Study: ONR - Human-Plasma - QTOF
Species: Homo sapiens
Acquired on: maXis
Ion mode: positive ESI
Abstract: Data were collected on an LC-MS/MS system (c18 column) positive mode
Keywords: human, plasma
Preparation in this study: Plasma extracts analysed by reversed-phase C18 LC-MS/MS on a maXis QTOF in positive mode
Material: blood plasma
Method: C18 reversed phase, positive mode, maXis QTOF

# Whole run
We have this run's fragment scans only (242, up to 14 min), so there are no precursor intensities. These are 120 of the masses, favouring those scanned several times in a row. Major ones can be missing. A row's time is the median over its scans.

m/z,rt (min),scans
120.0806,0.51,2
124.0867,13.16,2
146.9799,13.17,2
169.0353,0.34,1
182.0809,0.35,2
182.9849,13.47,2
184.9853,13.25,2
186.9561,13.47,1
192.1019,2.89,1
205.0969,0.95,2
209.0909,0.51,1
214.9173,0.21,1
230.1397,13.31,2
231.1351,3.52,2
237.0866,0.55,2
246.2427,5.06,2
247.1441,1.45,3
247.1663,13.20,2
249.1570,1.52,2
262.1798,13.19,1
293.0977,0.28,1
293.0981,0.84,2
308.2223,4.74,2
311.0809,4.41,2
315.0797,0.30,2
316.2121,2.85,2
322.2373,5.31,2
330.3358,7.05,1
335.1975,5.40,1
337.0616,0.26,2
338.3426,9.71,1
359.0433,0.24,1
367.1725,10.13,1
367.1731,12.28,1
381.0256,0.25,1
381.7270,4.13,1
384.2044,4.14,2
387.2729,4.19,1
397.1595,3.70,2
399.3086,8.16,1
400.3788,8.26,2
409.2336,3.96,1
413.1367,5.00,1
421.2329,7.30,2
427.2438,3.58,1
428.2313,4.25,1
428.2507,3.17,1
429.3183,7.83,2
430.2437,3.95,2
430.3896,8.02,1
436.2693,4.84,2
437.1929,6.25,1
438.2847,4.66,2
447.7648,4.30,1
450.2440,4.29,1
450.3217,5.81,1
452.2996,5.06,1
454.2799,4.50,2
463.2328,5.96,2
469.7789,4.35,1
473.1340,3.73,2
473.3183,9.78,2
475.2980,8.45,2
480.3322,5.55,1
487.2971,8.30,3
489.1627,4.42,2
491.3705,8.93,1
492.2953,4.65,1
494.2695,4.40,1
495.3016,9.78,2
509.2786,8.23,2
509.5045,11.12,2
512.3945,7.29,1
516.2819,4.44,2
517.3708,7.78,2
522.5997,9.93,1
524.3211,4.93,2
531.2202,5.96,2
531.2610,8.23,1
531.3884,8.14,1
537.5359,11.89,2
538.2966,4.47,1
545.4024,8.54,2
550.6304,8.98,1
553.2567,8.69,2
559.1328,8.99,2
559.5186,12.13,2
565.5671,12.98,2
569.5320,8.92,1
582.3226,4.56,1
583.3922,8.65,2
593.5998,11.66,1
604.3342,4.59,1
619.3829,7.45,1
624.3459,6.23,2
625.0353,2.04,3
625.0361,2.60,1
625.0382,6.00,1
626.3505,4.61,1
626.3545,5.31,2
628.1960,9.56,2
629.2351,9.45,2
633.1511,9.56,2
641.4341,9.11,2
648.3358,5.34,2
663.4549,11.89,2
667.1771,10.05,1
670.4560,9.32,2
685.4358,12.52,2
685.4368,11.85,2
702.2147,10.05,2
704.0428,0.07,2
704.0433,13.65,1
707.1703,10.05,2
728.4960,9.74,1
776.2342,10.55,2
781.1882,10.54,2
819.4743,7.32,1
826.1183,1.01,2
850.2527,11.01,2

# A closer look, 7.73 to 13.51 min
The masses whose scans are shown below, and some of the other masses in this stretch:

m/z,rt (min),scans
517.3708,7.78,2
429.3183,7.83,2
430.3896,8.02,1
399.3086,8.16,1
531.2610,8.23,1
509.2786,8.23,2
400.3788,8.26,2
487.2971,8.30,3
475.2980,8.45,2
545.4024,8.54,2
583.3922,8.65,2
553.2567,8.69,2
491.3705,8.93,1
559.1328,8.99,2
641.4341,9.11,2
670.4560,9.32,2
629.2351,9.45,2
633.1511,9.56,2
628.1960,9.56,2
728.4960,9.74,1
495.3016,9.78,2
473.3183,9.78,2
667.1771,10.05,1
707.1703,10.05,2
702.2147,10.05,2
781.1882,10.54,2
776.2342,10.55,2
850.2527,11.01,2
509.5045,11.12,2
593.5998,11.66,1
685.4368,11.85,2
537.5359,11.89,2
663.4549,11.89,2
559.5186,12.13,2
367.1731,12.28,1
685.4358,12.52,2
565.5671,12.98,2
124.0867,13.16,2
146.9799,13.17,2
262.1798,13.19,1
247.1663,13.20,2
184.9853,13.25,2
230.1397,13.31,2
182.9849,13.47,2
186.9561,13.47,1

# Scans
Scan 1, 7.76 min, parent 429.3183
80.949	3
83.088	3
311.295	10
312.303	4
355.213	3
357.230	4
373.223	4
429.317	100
Tentative composition C24H45O6+. A better scan would help confirm this.

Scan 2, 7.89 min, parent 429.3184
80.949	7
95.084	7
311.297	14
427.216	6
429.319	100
Tentative composition C24H45O6+. A better scan would help confirm this.

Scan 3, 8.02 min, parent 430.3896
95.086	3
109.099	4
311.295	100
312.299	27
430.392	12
[M]+ of C25H52NO4; a weak lead is bis(2-hydroxyethyl)-methyl-(2-octadecanoyloxyethyl)azanium, CCCCCCCCCCCCCCCCCC(=O)OCC[N+](C)(CCO)CCO or something close to it.
Peak formulas, by exact mass: m/z 311.295 C20H39O2+; m/z 430.392 C25H52NO4+ (precursor)

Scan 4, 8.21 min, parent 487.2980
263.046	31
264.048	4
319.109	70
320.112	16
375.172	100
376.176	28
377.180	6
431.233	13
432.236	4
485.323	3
[M+H]+ of C29H43O4P; best candidate, uncertain: CC(C)(C)c1cc2c(c(C(C)(C)C)c1)OP(=O)(O)Oc1c(cc(C(C)(C)C)cc1C(C)(C)C)C2. A better scan would help confirm this.
Peak formulas, by exact mass: m/z 263.046 C13H12O4P+; m/z 319.109 C17H20O4P+; m/z 375.172 C21H28O4P+; m/z 431.233 C25H36O4P+ (loss of C4H8)
Candidates for C29H43O4P [M+H]+, with the chance of each: CC(C)(C)c1cc2c(c(C(C)(C)C)c1)OP(=O)(O)Oc1c(cc(C(C)(C)C)cc1C(C)(C)C)C2, p=0.53; not listed, p=0.47

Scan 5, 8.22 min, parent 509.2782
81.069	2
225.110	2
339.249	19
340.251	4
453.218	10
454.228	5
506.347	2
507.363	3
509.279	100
Appears at about the same time as scan 4, and together they fit one molecule, C29H43O4P, as [M+H]+ there and [M+Na]+ here. So this ion is probably C29H43NaO4P+.

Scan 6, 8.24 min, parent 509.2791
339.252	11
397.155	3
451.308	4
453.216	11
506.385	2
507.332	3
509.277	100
Elutes with scan 4, and together they fit one molecule, C29H43O4P, as [M+H]+ there and [M+Na]+ here. That would make the ion C29H43NaO4P+.

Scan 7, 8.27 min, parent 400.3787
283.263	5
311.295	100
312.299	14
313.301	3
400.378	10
Tentative composition C24H50NO3+.
Peak formulas, by exact mass: m/z 283.263 C18H35O2+; m/z 311.295 C20H39O2+ (loss of C4H11NO); m/z 400.378 C24H50NO3+ (precursor)
Candidates for C24H50NO3 [M]+, with the chance of each: 2-hydroxyethyl-dimethyl-(2-octadecanoyloxyethyl)azanium, CCCCCCCCCCCCCCCCCC(=O)OCC[N+](C)(C)CCO, p=0.45; not listed, p=0.55

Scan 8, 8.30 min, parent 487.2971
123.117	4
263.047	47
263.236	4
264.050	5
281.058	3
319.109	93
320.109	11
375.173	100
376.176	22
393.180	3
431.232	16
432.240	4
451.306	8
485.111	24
[M+H]+ of C29H43O4P; best candidate, uncertain: CC(C)(C)c1cc2c(c(C(C)(C)C)c1)OP(=O)(O)Oc1c(cc(C(C)(C)C)cc1C(C)(C)C)C2. Class: Organic phosphoric acids and derivatives.
Peak formulas, by exact mass: m/z 123.117 C9H15+; m/z 263.047 C13H12O4P+; m/z 319.109 C17H20O4P+; m/z 375.173 C21H28O4P+; m/z 431.232 C25H36O4P+ (loss of C4H8)
Candidates for C29H43O4P [M+H]+, with the chance of each: CC(C)(C)c1cc2c(c(C(C)(C)C)c1)OP(=O)(O)Oc1c(cc(C(C)(C)C)cc1C(C)(C)C)C2, p=0.52; CC(C)(C)c1ccc2c(C(C)(C)C)c1Cc1c(C(C)(C)C)ccc(c1C(C)(C)C)OP(=O)(O)O2, p=0.04; COP1(=O)Oc2c(cc(C(C)(C)C)cc2C(C)(C)C)-c2cc(C(C)(C)C)cc(C(C)(C)C)c2O1, p=0.04; CC(C)(C)c1cc2c(c(C(C)(C)C)c1)Cc1c(cc(C(C)(C)C)cc1C(C)(C)C)OP(=O)(O)O2, p=0.04; not listed, p=0.36

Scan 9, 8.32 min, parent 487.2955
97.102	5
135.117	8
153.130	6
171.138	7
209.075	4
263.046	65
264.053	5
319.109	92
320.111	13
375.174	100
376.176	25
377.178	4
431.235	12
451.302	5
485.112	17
[M+H]+ of C29H43O4P; best candidate, uncertain: CC(C)(C)c1cc2c(c(C(C)(C)C)c1)OP(=O)(O)Oc1c(cc(C(C)(C)C)cc1C(C)(C)C)C2. Class: Organic phosphoric acids and derivatives.
Peak formulas, by exact mass: m/z 135.117 C10H15+; m/z 263.046 C13H12O4P+; m/z 319.109 C17H20O4P+; m/z 375.174 C21H28O4P+; m/z 431.235 C25H36O4P+ (loss of C4H8)
Candidates for C29H43O4P [M+H]+, with the chance of each: CC(C)(C)c1cc2c(c(C(C)(C)C)c1)OP(=O)(O)Oc1c(cc(C(C)(C)C)cc1C(C)(C)C)C2, p=0.58; not listed, p=0.42

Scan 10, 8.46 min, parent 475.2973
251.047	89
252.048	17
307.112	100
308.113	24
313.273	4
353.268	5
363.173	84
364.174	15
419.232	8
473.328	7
Ion C28H44O4P+, likely [M+H]+ of C28H43O4P; structure open. Class: Organic phosphoric acids and derivatives.
Peak formulas, by exact mass: m/z 251.047 C12H12O4P+; m/z 363.173 C20H28O4P+; m/z 419.232 C24H36O4P+ (loss of C4H8)

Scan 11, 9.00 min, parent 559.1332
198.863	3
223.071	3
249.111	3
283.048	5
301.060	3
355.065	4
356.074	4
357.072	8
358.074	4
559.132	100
Tentative composition C28H20N6NaO6+.
Peak formulas, by exact mass: m/z 356.074 C17H11N5NaO3+; m/z 559.132 C28H20N6NaO6+ (precursor)
Candidates for C28H20N6O6 [M+Na]+, with the chance of each: COc1ccc(-c2nc3c(n2Cc2cn(-c4ccc([N+](=O)[O-])cc4)nn2)C(=O)c2ccccc2C3=O)c(OC)c1, p=0.11; not listed, p=0.89

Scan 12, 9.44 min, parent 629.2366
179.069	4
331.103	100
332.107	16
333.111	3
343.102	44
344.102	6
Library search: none. Tentative formulas, best first: C36H37O10+, score 0.25; C34H38NaO10+, score 0.23.

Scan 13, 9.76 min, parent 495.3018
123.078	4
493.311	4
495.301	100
Tentative composition C33H39N2O2+. A better scan would help confirm this.

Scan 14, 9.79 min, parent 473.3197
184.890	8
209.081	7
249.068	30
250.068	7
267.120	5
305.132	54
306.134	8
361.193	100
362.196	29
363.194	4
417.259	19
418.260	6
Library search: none. Tentative formulas, best first: C28H45N2O2S+, score 0.10.

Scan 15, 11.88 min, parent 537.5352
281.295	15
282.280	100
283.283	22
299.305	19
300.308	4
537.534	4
[M+H]+ of C34H68N2O2; a weak lead is N-[2-(hexadecanoylamino)ethyl]hexadecanamide, CCCCCCCCCCCCCCCC(=O)NCCNC(=O)CCCCCCCCCCCCCCC or something close to it. Class: Fatty Acyls.
Peak formulas, by exact mass: m/z 281.295 C18H37N2+; m/z 282.280 C18H36NO+; m/z 299.305 C18H39N2O+; m/z 537.534 C34H69N2O2+ (precursor)

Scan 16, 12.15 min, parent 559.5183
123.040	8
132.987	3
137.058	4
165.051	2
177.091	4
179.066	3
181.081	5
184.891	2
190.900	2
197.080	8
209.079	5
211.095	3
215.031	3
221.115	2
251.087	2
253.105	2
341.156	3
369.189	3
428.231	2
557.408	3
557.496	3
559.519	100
Tentative composition C34H68N2NaO2+. This ion alone may not settle the call.

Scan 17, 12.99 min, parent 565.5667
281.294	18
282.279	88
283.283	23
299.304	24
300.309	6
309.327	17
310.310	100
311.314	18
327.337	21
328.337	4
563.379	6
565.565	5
[M+H]+ of C36H72N2O2; a weak lead is N-[2-(hexadecanoylamino)ethyl]octadecanamide, CCCCCCCCCCCCCCCCCC(=O)NCCNC(=O)CCCCCCCCCCCCCCC or something close to it.
Peak formulas, by exact mass: m/z 281.294 C18H37N2+; m/z 282.279 C18H36NO+; m/z 299.304 C18H39N2O+; m/z 309.327 C20H41N2+; m/z 310.310 C20H40NO+; m/z 327.337 C20H43N2O+; m/z 565.565 C36H73N2O2+ (precursor)

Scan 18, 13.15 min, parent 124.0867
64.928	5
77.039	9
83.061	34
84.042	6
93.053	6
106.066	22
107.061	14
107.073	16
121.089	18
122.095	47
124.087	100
Tentative composition C6H10N3+.

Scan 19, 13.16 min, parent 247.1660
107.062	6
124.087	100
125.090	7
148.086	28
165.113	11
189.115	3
Tentative composition C12H19N6+.
Peak formulas, by exact mass: m/z 124.087 C6H10N3+; m/z 148.086 C8H10N3+ (loss of C4H9N3); m/z 165.113 C8H13N4+ (loss of C4H6N2)

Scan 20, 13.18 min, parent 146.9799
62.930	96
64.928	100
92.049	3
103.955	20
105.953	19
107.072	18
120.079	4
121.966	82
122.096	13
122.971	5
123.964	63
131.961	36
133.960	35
Reads as inorganic or metal-containing ion.

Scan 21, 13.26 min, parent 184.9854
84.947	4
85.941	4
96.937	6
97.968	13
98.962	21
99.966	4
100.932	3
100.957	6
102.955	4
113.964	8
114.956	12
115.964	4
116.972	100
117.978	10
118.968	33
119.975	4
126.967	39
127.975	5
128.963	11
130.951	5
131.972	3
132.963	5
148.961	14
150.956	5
Reads as inorganic or metal-containing ion.

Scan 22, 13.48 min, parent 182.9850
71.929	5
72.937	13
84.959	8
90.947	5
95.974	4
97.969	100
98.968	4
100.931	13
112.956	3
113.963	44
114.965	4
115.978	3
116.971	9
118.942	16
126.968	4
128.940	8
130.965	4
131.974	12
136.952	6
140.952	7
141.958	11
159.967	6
Reads as inorganic or metal-containing ion.

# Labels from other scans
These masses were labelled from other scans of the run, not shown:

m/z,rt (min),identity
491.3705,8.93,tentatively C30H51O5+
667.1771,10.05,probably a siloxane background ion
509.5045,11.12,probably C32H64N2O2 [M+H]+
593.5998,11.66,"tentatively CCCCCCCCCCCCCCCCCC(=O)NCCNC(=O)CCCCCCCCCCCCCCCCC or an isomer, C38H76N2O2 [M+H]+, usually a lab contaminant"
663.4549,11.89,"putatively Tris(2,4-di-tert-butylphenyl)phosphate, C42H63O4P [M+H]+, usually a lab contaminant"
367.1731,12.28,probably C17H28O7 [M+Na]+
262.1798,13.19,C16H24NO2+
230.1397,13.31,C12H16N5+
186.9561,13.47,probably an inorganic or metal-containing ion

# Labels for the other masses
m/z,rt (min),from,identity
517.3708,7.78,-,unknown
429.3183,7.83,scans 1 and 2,tentatively C24H45O6+
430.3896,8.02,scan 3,"tentatively bis(2-hydroxyethyl)-methyl-(2-octadecanoyloxyethyl)azanium or an isomer, C25H52NO4 [M]+, usually a lab contaminant"
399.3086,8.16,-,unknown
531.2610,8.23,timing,"probably [M+2Na-H]+ of the molecule that gives 487.2971 (C29H43O4P), usually a lab contaminant"
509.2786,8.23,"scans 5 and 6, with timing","probably [M+Na]+ of the molecule that gives 487.2971 (C29H43O4P), usually a lab contaminant"
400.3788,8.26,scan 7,tentatively C24H50NO3+
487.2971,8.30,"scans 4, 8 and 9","tentatively CC(C)(C)c1cc2c(c(C(C)(C)C)c1)OP(=O)(O)Oc1c(cc(C(C)(C)C)cc1C(C)(C)C)C2, C29H43O4P [M+H]+, usually a lab contaminant"
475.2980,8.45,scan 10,probably C28H43O4P [M+H]+
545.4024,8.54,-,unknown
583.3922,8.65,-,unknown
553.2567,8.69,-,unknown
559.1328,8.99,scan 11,tentatively C28H20N6NaO6+
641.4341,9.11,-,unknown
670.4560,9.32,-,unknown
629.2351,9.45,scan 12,unknown
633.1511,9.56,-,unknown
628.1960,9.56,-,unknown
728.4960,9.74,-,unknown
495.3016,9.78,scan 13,tentatively C33H39N2O2+
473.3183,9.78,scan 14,unknown
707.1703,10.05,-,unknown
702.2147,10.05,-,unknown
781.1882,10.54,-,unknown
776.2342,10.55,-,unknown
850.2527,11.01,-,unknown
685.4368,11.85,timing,"probably [M+Na]+ of the molecule that gives 663.4549 (putatively Tris(2,4-di-tert-butylphenyl)phosphate), usually a lab contaminant"
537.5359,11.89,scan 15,"tentatively N-[2-(hexadecanoylamino)ethyl]hexadecanamide or an isomer, C34H68N2O2 [M+H]+, usually a lab contaminant"
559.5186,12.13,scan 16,tentatively C34H68N2NaO2+
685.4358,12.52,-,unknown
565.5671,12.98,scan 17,"tentatively N-[2-(hexadecanoylamino)ethyl]octadecanamide or an isomer, C36H72N2O2 [M+H]+, usually a lab contaminant"
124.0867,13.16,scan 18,tentatively C6H10N3+
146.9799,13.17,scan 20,probably an inorganic or metal-containing ion
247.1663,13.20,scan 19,tentatively C12H19N6+
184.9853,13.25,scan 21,probably an inorganic or metal-containing ion
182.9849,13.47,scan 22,probably an inorganic or metal-containing ion

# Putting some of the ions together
- At 8.30 min, 3 masses probably come from one molecule, tentatively CC(C)(C)c1cc2c(c(C(C)(C)C)c1)OP(=O)(O)Oc1c(cc(C(C)(C)C)cc1C(C)(C)C)C2 (C29H43O4P), usually a lab contaminant: 487.2971 [M+H]+, 509.2786 [M+Na]+ and 531.2610 [M+2Na-H]+.
- At 11.89 min, 2 masses probably come from one molecule, putatively Tris(2,4-di-tert-butylphenyl)phosphate (C42H63O4P), usually a lab contaminant: 663.4549 [M+H]+ and 685.4368 [M+Na]+.